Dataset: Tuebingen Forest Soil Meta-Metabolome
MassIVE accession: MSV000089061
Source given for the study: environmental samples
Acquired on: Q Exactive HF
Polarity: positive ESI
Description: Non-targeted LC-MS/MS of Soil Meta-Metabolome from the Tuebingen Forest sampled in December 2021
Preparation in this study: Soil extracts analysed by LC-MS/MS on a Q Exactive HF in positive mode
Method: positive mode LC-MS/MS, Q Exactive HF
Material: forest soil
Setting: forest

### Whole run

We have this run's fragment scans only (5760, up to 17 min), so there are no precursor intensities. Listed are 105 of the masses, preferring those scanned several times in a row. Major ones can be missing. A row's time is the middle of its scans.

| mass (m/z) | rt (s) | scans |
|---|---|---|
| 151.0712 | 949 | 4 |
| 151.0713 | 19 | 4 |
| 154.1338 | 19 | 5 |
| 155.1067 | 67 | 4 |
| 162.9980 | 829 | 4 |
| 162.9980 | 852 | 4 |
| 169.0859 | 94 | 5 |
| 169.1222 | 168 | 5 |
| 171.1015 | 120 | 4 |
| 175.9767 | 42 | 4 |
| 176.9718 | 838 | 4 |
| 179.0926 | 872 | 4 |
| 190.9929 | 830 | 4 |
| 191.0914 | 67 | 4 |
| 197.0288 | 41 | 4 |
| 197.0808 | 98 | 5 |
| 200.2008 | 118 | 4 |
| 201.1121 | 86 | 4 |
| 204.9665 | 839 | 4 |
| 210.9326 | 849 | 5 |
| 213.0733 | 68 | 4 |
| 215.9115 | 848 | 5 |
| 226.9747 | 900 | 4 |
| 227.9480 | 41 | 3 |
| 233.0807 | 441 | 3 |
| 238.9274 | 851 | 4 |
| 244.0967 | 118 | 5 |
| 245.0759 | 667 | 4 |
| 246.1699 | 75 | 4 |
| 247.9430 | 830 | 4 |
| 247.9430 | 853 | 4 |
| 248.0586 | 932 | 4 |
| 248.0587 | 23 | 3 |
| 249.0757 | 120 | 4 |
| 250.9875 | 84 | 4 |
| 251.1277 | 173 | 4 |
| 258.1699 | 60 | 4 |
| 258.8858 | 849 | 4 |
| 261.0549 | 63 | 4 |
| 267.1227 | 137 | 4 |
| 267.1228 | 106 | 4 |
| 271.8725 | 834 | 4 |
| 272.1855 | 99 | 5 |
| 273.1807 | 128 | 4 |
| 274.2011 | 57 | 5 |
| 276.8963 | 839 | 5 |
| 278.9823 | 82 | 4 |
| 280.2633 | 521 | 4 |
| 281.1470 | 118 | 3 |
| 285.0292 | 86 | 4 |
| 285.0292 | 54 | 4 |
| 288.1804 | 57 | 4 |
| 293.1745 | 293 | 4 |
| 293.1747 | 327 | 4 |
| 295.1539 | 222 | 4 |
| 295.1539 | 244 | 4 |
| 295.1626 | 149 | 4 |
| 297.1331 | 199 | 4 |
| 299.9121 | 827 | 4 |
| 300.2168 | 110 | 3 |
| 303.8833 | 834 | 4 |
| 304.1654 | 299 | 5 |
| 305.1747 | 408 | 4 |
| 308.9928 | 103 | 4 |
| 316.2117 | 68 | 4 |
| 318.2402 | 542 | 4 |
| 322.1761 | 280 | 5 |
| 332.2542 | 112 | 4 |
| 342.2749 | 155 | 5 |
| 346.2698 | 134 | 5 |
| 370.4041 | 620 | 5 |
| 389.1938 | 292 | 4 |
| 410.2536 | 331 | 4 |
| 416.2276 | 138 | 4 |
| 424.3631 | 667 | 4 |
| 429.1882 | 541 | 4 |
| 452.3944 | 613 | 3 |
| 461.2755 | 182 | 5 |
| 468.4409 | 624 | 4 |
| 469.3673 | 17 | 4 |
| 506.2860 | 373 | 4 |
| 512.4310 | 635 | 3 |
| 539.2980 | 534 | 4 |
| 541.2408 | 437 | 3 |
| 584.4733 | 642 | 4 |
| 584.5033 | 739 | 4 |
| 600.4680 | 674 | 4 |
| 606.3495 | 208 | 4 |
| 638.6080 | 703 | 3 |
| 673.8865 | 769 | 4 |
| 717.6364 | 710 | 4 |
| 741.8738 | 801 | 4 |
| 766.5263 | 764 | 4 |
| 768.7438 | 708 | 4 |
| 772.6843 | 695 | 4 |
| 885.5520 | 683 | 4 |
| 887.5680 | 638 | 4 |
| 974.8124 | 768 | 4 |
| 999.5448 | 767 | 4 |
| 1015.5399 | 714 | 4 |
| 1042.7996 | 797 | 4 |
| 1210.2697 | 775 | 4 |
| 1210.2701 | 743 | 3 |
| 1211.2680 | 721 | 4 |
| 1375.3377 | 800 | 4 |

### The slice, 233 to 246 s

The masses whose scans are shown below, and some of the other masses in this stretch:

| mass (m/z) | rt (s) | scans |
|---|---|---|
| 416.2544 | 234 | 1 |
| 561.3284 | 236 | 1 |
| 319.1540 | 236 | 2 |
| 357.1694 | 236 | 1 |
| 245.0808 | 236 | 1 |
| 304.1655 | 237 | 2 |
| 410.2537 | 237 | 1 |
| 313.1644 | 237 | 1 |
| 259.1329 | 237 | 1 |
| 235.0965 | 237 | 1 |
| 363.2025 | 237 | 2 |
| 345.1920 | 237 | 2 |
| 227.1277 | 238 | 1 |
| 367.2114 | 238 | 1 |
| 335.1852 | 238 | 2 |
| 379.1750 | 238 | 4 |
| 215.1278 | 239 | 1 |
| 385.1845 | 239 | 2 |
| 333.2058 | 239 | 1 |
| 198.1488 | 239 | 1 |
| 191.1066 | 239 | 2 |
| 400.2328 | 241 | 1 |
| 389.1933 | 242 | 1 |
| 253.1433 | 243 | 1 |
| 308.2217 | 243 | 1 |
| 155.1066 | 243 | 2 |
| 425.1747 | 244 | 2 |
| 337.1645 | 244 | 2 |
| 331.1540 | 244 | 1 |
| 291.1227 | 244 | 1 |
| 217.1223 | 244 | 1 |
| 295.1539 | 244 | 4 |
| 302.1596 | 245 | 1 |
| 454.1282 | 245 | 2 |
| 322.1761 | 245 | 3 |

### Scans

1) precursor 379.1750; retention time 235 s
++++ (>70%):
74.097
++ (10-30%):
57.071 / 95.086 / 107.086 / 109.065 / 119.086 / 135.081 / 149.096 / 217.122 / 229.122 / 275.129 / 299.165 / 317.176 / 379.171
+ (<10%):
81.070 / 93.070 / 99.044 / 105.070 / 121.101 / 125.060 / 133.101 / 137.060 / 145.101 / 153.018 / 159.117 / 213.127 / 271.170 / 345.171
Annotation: C20H27O7+; most likely C20H26O7 as [M+H]+. No structure assigned. (p = 0.81).
Assigned peaks: 317.176: C19H25O4+ (CH2O3 lost); 299.165: C19H23O3+ (CH4O4 lost); 275.129: C16H19O4+ (C4H8O3 lost); 271.170: C18H23O2+ (C2H4O5 lost); 229.122: C15H17O2+ (C5H10O5 lost); 217.122: C14H17O2+ (C6H10O5 lost); 213.127: C15H17O+ (C5H10O6 lost); 153.018: C7H5O4+; 137.060: C8H9O2+; 125.060: C7H9O2+; 119.086: C9H11+; 109.065: C7H9O+; 107.086: C8H11+; 105.070: C8H9+; 99.044: C5H7O2+; 95.086: C7H11+; 93.070: C7H9+; 81.070: C6H9+; 57.071: C4H9+

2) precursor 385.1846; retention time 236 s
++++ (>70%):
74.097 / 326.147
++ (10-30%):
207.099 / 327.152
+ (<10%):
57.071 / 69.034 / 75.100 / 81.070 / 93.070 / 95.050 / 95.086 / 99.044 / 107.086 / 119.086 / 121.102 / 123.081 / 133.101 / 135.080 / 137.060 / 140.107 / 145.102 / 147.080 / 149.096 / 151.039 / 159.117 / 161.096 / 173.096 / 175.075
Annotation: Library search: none. No formula scored well. Small ions: 119.086 C9H11+, 107.086 C8H11+, 95.086 C7H11+, 74.097 C4H12N+.

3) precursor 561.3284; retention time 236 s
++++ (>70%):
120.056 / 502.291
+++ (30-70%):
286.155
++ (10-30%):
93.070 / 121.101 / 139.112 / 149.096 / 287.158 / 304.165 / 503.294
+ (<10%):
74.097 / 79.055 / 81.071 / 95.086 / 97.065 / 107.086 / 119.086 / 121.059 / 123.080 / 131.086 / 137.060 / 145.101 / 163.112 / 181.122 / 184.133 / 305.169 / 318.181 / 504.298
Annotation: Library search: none. Formula candidates: C29H45N4O7+, score 0.10. Small ions: 163.112 C11H15O+, 139.112 C9H15O+, 120.056 C6H6N3+, 119.086 C9H11+, 107.086 C8H11+, 93.070 C7H9+, 79.055 C6H7+, 74.097 C4H12N+.

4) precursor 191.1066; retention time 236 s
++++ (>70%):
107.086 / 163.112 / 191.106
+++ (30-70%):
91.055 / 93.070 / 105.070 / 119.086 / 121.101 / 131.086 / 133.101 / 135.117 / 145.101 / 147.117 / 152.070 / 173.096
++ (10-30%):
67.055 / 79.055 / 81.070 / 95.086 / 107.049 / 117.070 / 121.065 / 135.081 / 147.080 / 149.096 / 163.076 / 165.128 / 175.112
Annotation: Ion formula C12H15O2+; adduct and structure open. (p = 1.00).
Assigned peaks: 191.106: C12H15O2+ (precursor); 173.096: C12H13O+ (H2O lost); 163.112: C11H15O+ (CO lost); 163.076: C10H11O2+ (C2H4 lost); 147.117: C11H15+ (CO2 lost); 135.117: C10H15+ (C2O2 lost); 121.065: C8H9O+ (C4H6O lost); 119.086: C9H11+ (C3H4O2 lost); 117.070: C9H9+ (C3H6O2 lost); 107.086: C8H11+ (C4H4O2 lost); 107.049: C7H7O+ (C5H8O lost); 105.070: C8H9+ (C4H6O2 lost); 95.086: C7H11+ (C5H4O2 lost); 93.070: C7H9+ (C5H6O2 lost); 91.055: C7H7+ (C5H8O2 lost); 81.070: C6H9+ (C6H6O2 lost); 79.055: C6H7+ (C6H8O2 lost); 67.055: C5H7+ (C7H8O2 lost)

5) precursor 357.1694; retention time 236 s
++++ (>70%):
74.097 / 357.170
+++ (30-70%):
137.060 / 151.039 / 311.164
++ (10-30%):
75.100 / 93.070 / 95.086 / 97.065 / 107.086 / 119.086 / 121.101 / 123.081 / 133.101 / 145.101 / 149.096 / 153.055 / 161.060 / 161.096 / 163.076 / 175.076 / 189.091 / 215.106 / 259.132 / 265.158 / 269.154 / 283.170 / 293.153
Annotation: Tentative composition C21H25O5+. (p = 0.89).
Assigned peaks: 357.170: C21H25O5+ (precursor); 311.164: C20H23O3+ (CH2O2 lost); 293.153: C20H21O2+ (CH2O2 + H2O lost); 283.170: C19H23O2+ (C2H2O3 lost); 269.154: C18H21O2+ (C3H4O3 lost); 215.106: C14H15O2+ (C7H10O3 lost); 189.091: C12H13O2+ (C9H12O3 lost); 175.076: C11H11O2+ (C10H14O3 lost); 163.076: C10H11O2+ (C11H14O3 lost); 161.096: C11H13O+ (C10H12O4 lost); 161.060: C10H9O2+ (C11H16O3 lost); 153.055: C8H9O3+; 151.039: C8H7O3+; 137.060: C8H9O2+; 119.086: C9H11+; 107.086: C8H11+; 97.065: C6H9O+; 95.086: C7H11+; 93.070: C7H9+

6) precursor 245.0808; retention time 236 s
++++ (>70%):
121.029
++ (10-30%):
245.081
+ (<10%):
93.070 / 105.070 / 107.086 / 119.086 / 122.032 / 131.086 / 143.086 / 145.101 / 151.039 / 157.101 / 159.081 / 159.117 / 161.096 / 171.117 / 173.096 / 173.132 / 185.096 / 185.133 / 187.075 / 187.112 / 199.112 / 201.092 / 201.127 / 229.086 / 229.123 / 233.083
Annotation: C14H13O4+; most likely C14H12O4 as [M+H]+. No structure assigned. (p = 0.73).
Assigned peaks: 245.081: C14H13O4+ (precursor); 157.101: C12H13+ (C2O4 lost); 151.039: C8H7O3+ (C6H6O lost); 121.029: C7H5O2+ (C7H8O2 lost)

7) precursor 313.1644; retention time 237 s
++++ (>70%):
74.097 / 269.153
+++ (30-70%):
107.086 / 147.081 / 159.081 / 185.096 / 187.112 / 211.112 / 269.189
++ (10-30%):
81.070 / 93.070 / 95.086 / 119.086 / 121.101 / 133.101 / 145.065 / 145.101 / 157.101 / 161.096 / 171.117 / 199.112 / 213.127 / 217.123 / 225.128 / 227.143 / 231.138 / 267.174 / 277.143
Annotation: Ion formula C16H25O6+; adduct and structure open. This ion alone may not settle the call. (p = 0.98).
Assigned peaks: 277.143: C16H21O4+ (2 H2O lost); 231.138: C15H19O2+; 217.123: C14H17O2+; 213.127: C15H17O+; 211.112: C15H15O+; 199.112: C14H15O+; 187.112: C13H15O+; 185.096: C13H13O+; 171.117: C13H15+; 161.096: C11H13O+ (C5H12O5 lost); 159.081: C11H11O+; 157.101: C12H13+; 145.065: C10H9O+; 119.086: C9H11+ (C7H14O6 lost); 107.086: C8H11+; 95.086: C7H11+; 93.070: C7H9+; 81.070: C6H9+

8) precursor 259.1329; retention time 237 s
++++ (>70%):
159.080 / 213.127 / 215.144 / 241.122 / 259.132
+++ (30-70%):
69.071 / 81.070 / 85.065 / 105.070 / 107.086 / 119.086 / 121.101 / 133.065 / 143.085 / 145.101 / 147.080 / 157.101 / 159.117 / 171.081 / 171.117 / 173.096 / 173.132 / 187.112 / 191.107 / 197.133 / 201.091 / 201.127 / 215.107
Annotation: Ion formula C16H19O3+; adduct and structure open. (p = 1.00).
Assigned peaks: 259.132: C16H19O3+ (precursor); 241.122: C16H17O2+ (H2O lost); 215.144: C15H19O+ (CO2 lost); 215.107: C14H15O2+ (C2H4O lost); 213.127: C15H17O+ (CH2O2 lost); 201.127: C14H17O+ (C2H2O2 lost); 201.091: C13H13O2+ (C3H6O lost); 197.133: C15H17+ (CH2O3 lost); 191.107: C12H15O2+ (C4H4O lost); 187.112: C13H15O+ (C3H4O2 lost); 173.132: C13H17+ (C3H2O3 lost); 173.096: C12H13O+ (C4H6O2 lost); 171.117: C13H15+ (C3H4O3 lost); 171.081: C12H11O+ (C4H8O2 lost); 159.080: C11H11O+ (C5H8O2 lost); 157.101: C12H13+ (C4H6O3 lost); 143.085: C11H11+ (C5H8O3 lost); 133.065: C9H9O+ (C7H10O2 lost); 119.086: C9H11+ (C7H8O3 lost); 107.086: C8H11+ (C8H8O3 lost); 105.070: C8H9+ (C8H10O3 lost); 85.065: C5H9O+ (C11H10O2 lost); 81.070: C6H9+ (C10H10O3 lost); 69.071: C5H9+ (C11H10O3 lost)

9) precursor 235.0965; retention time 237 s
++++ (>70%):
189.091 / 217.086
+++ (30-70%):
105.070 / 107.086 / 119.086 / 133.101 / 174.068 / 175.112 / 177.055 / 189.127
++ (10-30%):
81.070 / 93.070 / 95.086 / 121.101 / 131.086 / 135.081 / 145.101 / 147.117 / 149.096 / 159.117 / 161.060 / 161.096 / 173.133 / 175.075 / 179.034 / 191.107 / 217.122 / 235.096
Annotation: Ion formula C13H15O4+; adduct and structure open. (p = 1.00).
Assigned peaks: 235.096: C13H15O4+ (precursor); 217.086: C13H13O3+ (H2O lost); 191.107: C12H15O2+ (CO2 lost); 189.091: C12H13O2+ (CH2O2 lost); 179.034: C9H7O4+ (C4H8 lost); 177.055: C10H9O3+ (C3H6O lost); 175.075: C11H11O2+ (C2H4O2 lost); 174.068: C11H10O2+•; 161.096: C11H13O+ (C2H2O3 lost); 161.060: C10H9O2+ (C3H6O2 lost); 147.117: C11H15+ (C2O4 lost); 119.086: C9H11+ (C4H4O4 lost); 107.086: C8H11+ (C5H4O4 lost); 105.070: C8H9+ (C5H6O4 lost); 95.086: C7H11+ (C6H4O4 lost); 93.070: C7H9+ (C6H6O4 lost); 81.070: C6H9+ (C7H6O4 lost)

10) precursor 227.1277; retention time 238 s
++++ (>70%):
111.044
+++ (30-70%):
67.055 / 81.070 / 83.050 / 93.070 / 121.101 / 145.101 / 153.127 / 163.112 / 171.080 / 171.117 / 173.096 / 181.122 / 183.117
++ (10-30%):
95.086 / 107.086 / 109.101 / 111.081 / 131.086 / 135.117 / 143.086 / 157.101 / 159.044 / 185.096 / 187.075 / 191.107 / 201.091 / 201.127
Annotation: Ion formula C12H19O4+; adduct and structure open. (p = 0.99).
Assigned peaks: 191.107: C12H15O2+ (2 H2O lost); 181.122: C11H17O2+ (CH2O2 lost); 173.096: C12H13O+ (3 H2O lost); 163.112: C11H15O+ (CH2O2 + H2O lost); 153.127: C10H17O+ (C2H2O3 lost); 143.086: C11H11+; 135.117: C10H15+ (C2H4O4 lost); 111.081: C7H11O+ (C5H8O3 lost); 111.044: C6H7O2+ (C6H12O2 lost); 109.101: C8H13+ (C4H6O4 lost); 107.086: C8H11+ (C4H8O4 lost); 95.086: C7H11+ (C5H8O4 lost); 93.070: C7H9+ (C5H10O4 lost); 83.050: C5H7O+ (C7H12O3 lost); 81.070: C6H9+ (C6H10O4 lost); 67.055: C5H7+ (C7H12O4 lost)

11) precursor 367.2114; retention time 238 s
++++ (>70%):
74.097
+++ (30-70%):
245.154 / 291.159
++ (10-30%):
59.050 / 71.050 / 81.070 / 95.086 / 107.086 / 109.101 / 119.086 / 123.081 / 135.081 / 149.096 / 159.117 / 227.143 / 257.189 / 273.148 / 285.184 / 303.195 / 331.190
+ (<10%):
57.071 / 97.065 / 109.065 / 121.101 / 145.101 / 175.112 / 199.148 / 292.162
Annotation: C20H31O6+; most likely C20H30O6 as [M+H]+. No structure assigned. (p = 0.87).
Assigned peaks: 331.190: C20H27O4+ (2 H2O lost); 291.159: C17H23O4+ (C3H8O2 lost); 245.154: C16H21O2+ (C4H10O4 lost); 199.148: C15H19+ (C5H12O6 lost); 175.112: C12H15O+ (C8H16O5 lost); 119.086: C9H11+; 109.101: C8H13+; 109.065: C7H9O+; 107.086: C8H11+; 97.065: C6H9O+; 95.086: C7H11+; 81.070: C6H9+; 71.050: C4H7O+; 59.050: C3H7O+; 57.071: C4H9+

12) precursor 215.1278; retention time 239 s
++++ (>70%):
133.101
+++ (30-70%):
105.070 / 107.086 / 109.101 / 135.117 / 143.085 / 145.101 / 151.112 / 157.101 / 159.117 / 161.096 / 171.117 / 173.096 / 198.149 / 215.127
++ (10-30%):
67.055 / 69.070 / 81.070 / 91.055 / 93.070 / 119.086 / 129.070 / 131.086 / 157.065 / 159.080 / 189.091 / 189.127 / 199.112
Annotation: Tentative composition C11H19O4+. (p = 0.69).
Assigned peaks: 215.127: C11H19O4+ (precursor); 161.096: C11H13O+ (3 H2O lost); 151.112: C10H15O+ (CH2O2 + H2O lost); 143.085: C11H11+; 135.117: C10H15+ (CH4O4 lost); 129.070: C10H9+; 119.086: C9H11+; 109.101: C8H13+ (C3H6O4 lost); 107.086: C8H11+ (C3H8O4 lost); 105.070: C8H9+; 93.070: C7H9+ (C4H10O4 lost); 91.055: C7H7+; 81.070: C6H9+ (C5H10O4 lost); 69.070: C5H9+ (C6H10O4 lost); 67.055: C5H7+ (C6H12O4 lost)

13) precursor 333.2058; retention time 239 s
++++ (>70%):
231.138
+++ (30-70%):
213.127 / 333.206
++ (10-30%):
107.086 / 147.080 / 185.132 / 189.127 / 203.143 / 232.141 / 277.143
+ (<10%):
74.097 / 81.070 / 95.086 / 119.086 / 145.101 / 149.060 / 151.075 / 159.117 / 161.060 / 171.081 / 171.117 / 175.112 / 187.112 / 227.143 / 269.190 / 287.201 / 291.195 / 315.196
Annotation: C20H29O4+; most likely C20H28O4 as [M+H]+. No structure assigned. (p = 0.85).
Assigned peaks: 333.206: C20H29O4+ (precursor); 315.196: C20H27O3+ (H2O lost); 291.195: C18H27O3+ (C2H2O lost); 287.201: C19H27O2+ (CH2O2 lost); 277.143: C16H21O4+ (C4H8 lost); 231.138: C15H19O2+ (C5H10O2 lost); 213.127: C15H17O+ (C5H12O3 lost); 203.143: C14H19O+ (C6H10O3 lost); 189.127: C13H17O+ (C7H12O3 lost); 187.112: C13H15O+ (C7H14O3 lost); 185.132: C14H17+ (C6H12O4 lost); 175.112: C12H15O+ (C8H14O3 lost); 171.117: C13H15+ (C7H14O4 lost); 171.081: C12H11O+ (C8H18O3 lost); 161.060: C10H9O2+ (C10H20O2 lost); 151.075: C9H11O2+ (C11H18O2 lost); 149.060: C9H9O2+ (C11H20O2 lost); 119.086: C9H11+; 107.086: C8H11+; 95.086: C7H11+; 81.070: C6H9+

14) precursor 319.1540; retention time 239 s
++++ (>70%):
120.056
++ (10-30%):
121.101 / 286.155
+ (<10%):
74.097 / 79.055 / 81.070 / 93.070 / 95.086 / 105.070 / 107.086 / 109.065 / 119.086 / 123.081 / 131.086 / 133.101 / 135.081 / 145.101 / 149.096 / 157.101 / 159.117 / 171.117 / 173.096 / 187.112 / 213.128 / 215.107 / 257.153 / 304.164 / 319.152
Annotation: Tentative composition C18H23O5+.

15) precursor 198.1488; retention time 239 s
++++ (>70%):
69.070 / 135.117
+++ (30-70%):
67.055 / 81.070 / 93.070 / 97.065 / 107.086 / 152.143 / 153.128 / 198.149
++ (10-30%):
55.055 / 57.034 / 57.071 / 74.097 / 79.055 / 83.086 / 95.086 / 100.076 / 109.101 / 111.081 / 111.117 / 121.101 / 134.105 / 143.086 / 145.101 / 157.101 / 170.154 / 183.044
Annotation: Ion formula C11H20NO2+; adduct and structure open. (p = 1.00).
Assigned peaks: 198.149: C11H20NO2+ (precursor); 170.154: C10H20NO+ (CO lost); 153.128: C10H17O+ (CH3NO lost); 152.143: C10H18N+ (CH2O2 lost); 135.117: C10H15+ (CH5NO2 lost); 111.117: C8H15+ (C3H5NO2 lost); 111.081: C7H11O+ (C4H9NO lost); 109.101: C8H13+ (C3H7NO2 lost); 107.086: C8H11+ (C3H9NO2 lost); 100.076: C5H10NO+ (C6H10O lost); 97.065: C6H9O+ (C5H11NO lost); 95.086: C7H11+ (C4H9NO2 lost); 93.070: C7H9+ (C4H11NO2 lost); 83.086: C6H11+ (C5H9NO2 lost); 81.070: C6H9+ (C5H11NO2 lost); 79.055: C6H7+ (C5H13NO2 lost); 74.097: C4H12N+ (C7H8O2 lost); 69.070: C5H9+ (C6H11NO2 lost); 67.055: C5H7+ (C6H13NO2 lost); 57.071: C4H9+ (C7H11NO2 lost); 57.034: C3H5O+ (C8H15NO lost); 55.055: C4H7+ (C7H13NO2 lost)

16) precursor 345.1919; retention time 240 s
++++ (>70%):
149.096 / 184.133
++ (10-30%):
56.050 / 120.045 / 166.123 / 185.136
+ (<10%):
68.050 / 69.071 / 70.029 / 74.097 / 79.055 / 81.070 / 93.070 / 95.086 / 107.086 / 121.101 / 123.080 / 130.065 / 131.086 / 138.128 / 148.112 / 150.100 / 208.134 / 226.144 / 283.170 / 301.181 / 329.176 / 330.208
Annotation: Tentative composition C18H25N4O3+. This ion alone may not settle the call. (p = 0.68).
Assigned peaks: 226.144: C12H20NO3+ (C6H5N3 lost); 208.134: C12H18NO2+ (C6H7N3O lost); 184.133: C10H18NO2+ (C8H7N3O lost); 166.123: C10H16NO+ (C8H9N3O2 lost); 138.128: C9H16N+; 130.065: C9H8N+; 120.045: C7H6NO+; 107.086: C8H11+; 95.086: C7H11+; 81.070: C6H9+; 74.097: C4H12N+; 70.029: C3H4NO+; 56.050: C3H6N+

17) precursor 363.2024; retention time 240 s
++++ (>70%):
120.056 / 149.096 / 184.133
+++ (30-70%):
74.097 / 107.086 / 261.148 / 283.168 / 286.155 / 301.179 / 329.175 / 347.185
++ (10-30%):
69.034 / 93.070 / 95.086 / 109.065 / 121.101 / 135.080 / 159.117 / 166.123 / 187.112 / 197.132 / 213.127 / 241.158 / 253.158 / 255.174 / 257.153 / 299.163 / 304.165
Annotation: Tentative composition C18H27N4O4+. This ion alone may not settle the call. (p = 0.73).
Assigned peaks: 347.185: C18H25N3O4+•; 329.175: C18H23N3O3+•; 301.179: C17H23N3O2+•; 299.163: C17H21N3O2+•; 283.168: C17H21N3O+•; 261.148: C14H19N3O2+•; 257.153: C15H19N3O+•; 255.174: C16H21N3+•; 253.158: C16H19N3+•; 241.158: C15H19N3+•; 213.127: C15H17O+ (C3H10N4O3 lost); 197.132: C15H17+ (C3H10N4O4 lost); 187.112: C13H15O+ (C5H12N4O3 lost); 184.133: C10H18NO2+ (C8H9N3O2 lost); 166.123: C10H16NO+ (C8H11N3O3 lost); 120.056: C6H6N3+; 109.065: C7H9O+; 107.086: C8H11+; 95.086: C7H11+; 93.070: C7H9+; 74.097: C4H12N+; 69.034: C4H5O+

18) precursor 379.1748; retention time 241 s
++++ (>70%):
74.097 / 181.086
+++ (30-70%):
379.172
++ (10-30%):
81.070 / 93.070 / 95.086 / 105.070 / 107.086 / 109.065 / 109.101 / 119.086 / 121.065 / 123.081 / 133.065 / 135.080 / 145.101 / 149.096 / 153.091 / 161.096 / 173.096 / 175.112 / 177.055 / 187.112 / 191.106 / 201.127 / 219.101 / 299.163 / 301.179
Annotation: C20H27O7+; most likely C20H26O7 as [M+H]+. No structure assigned. (p = 0.77).
Assigned peaks: 379.172: C20H27O7+ (precursor); 219.101: C13H15O3+ (C7H12O4 lost); 201.127: C14H17O+ (C6H10O6 lost); 191.106: C12H15O2+ (C8H12O5 lost); 187.112: C13H15O+ (C7H12O6 lost); 181.086: C10H13O3+ (C10H14O4 lost); 177.055: C10H9O3+; 175.112: C12H15O+; 173.096: C12H13O+; 161.096: C11H13O+; 153.091: C9H13O2+; 133.065: C9H9O+; 121.065: C8H9O+; 119.086: C9H11+; 109.101: C8H13+; 109.065: C7H9O+; 107.086: C8H11+; 105.070: C8H9+; 95.086: C7H11+; 93.070: C7H9+; 81.070: C6H9+

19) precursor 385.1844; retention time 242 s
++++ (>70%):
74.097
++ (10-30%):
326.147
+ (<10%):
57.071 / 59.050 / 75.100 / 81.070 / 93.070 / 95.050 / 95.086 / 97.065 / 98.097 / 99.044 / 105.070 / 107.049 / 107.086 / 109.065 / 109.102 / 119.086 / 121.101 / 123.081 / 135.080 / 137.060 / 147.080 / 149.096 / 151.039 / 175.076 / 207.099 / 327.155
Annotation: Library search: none. No formula scored well. Small ions: 151.039 C8H7O3+, 107.086 C8H11+, 95.086 C7H11+, 81.070 C6H9+, 74.097 C4H12N+, 59.050 C3H7O+.

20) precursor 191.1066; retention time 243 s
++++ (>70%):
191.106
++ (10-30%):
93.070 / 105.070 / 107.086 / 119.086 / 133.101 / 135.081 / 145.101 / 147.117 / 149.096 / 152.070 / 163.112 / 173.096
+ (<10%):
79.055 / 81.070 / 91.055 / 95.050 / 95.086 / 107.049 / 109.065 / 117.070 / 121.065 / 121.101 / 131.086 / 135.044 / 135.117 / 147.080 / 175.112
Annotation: Ion formula C12H15O2+; adduct and structure open. (p = 1.00).
Assigned peaks: 191.106: C12H15O2+ (precursor); 173.096: C12H13O+ (H2O lost); 163.112: C11H15O+ (CO lost); 147.117: C11H15+ (CO2 lost); 135.117: C10H15+ (C2O2 lost); 135.044: C8H7O2+ (C4H8 lost); 121.065: C8H9O+ (C4H6O lost); 119.086: C9H11+ (C3H4O2 lost); 117.070: C9H9+ (C3H6O2 lost); 109.065: C7H9O+ (C5H6O lost); 107.086: C8H11+ (C4H4O2 lost); 107.049: C7H7O+ (C5H8O lost); 105.070: C8H9+ (C4H6O2 lost); 95.086: C7H11+ (C5H4O2 lost); 95.050: C6H7O+ (C6H8O lost); 93.070: C7H9+ (C5H6O2 lost); 91.055: C7H7+ (C5H8O2 lost); 81.070: C6H9+ (C6H6O2 lost); 79.055: C6H7+ (C6H8O2 lost)

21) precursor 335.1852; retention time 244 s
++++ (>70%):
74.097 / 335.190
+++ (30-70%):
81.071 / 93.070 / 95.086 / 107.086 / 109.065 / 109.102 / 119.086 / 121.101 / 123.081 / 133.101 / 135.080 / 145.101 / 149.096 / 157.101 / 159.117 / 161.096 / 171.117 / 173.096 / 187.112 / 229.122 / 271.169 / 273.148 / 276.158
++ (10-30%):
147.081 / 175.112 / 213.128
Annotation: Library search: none. No formula scored well. Small ions: 171.117 C13H15+, 161.096 C11H13O+, 157.101 C12H13+, 119.086 C9H11+, 109.102 C8H13+, 109.065 C7H9O+, 107.086 C8H11+, 95.086 C7H11+, 93.070 C7H9+, 81.071 C6H9+, 74.097 C4H12N+.

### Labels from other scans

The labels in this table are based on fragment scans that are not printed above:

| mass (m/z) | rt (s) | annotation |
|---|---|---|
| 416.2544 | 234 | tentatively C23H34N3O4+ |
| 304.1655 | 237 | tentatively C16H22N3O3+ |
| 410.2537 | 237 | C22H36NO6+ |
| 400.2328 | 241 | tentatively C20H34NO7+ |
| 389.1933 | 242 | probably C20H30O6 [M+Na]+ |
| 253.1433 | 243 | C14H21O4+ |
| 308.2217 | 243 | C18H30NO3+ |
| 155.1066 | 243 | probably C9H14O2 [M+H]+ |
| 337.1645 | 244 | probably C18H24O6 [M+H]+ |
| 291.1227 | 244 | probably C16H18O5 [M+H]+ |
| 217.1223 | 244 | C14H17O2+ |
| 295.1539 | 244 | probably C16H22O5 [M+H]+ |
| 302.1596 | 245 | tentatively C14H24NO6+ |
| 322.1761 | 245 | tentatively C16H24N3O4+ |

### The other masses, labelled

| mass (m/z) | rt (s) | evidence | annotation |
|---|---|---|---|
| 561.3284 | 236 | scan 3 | unknown |
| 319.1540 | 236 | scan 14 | tentatively C18H23O5+ |
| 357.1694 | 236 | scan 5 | tentatively C21H25O5+ |
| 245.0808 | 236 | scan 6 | probably C14H12O4 [M+H]+ |
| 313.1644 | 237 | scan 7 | probably C16H25O6+ |
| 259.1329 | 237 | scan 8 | C16H19O3+ |
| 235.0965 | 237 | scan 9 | C13H15O4+ |
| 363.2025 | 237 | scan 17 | tentatively C18H27N4O4+ |
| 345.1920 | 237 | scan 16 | tentatively C18H25N4O3+ |
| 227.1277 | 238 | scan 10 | C12H19O4+ |
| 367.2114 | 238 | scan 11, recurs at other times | probably C20H30O6 [M+H]+ (perhaps background, or a peak's tail) |
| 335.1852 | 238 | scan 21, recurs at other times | unknown (perhaps background, or a peak's tail) |
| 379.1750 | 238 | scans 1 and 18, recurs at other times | probably C20H26O7 [M+H]+ (perhaps background, or a peak's tail) |
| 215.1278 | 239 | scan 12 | tentatively C11H19O4+ |
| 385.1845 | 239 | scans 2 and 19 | unknown |
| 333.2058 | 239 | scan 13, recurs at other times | probably C20H28O4 [M+H]+ (perhaps background, or a peak's tail) |
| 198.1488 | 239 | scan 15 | C11H20NO2+ |
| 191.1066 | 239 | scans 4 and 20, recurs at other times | C12H15O2+ (perhaps background, or a peak's tail) |
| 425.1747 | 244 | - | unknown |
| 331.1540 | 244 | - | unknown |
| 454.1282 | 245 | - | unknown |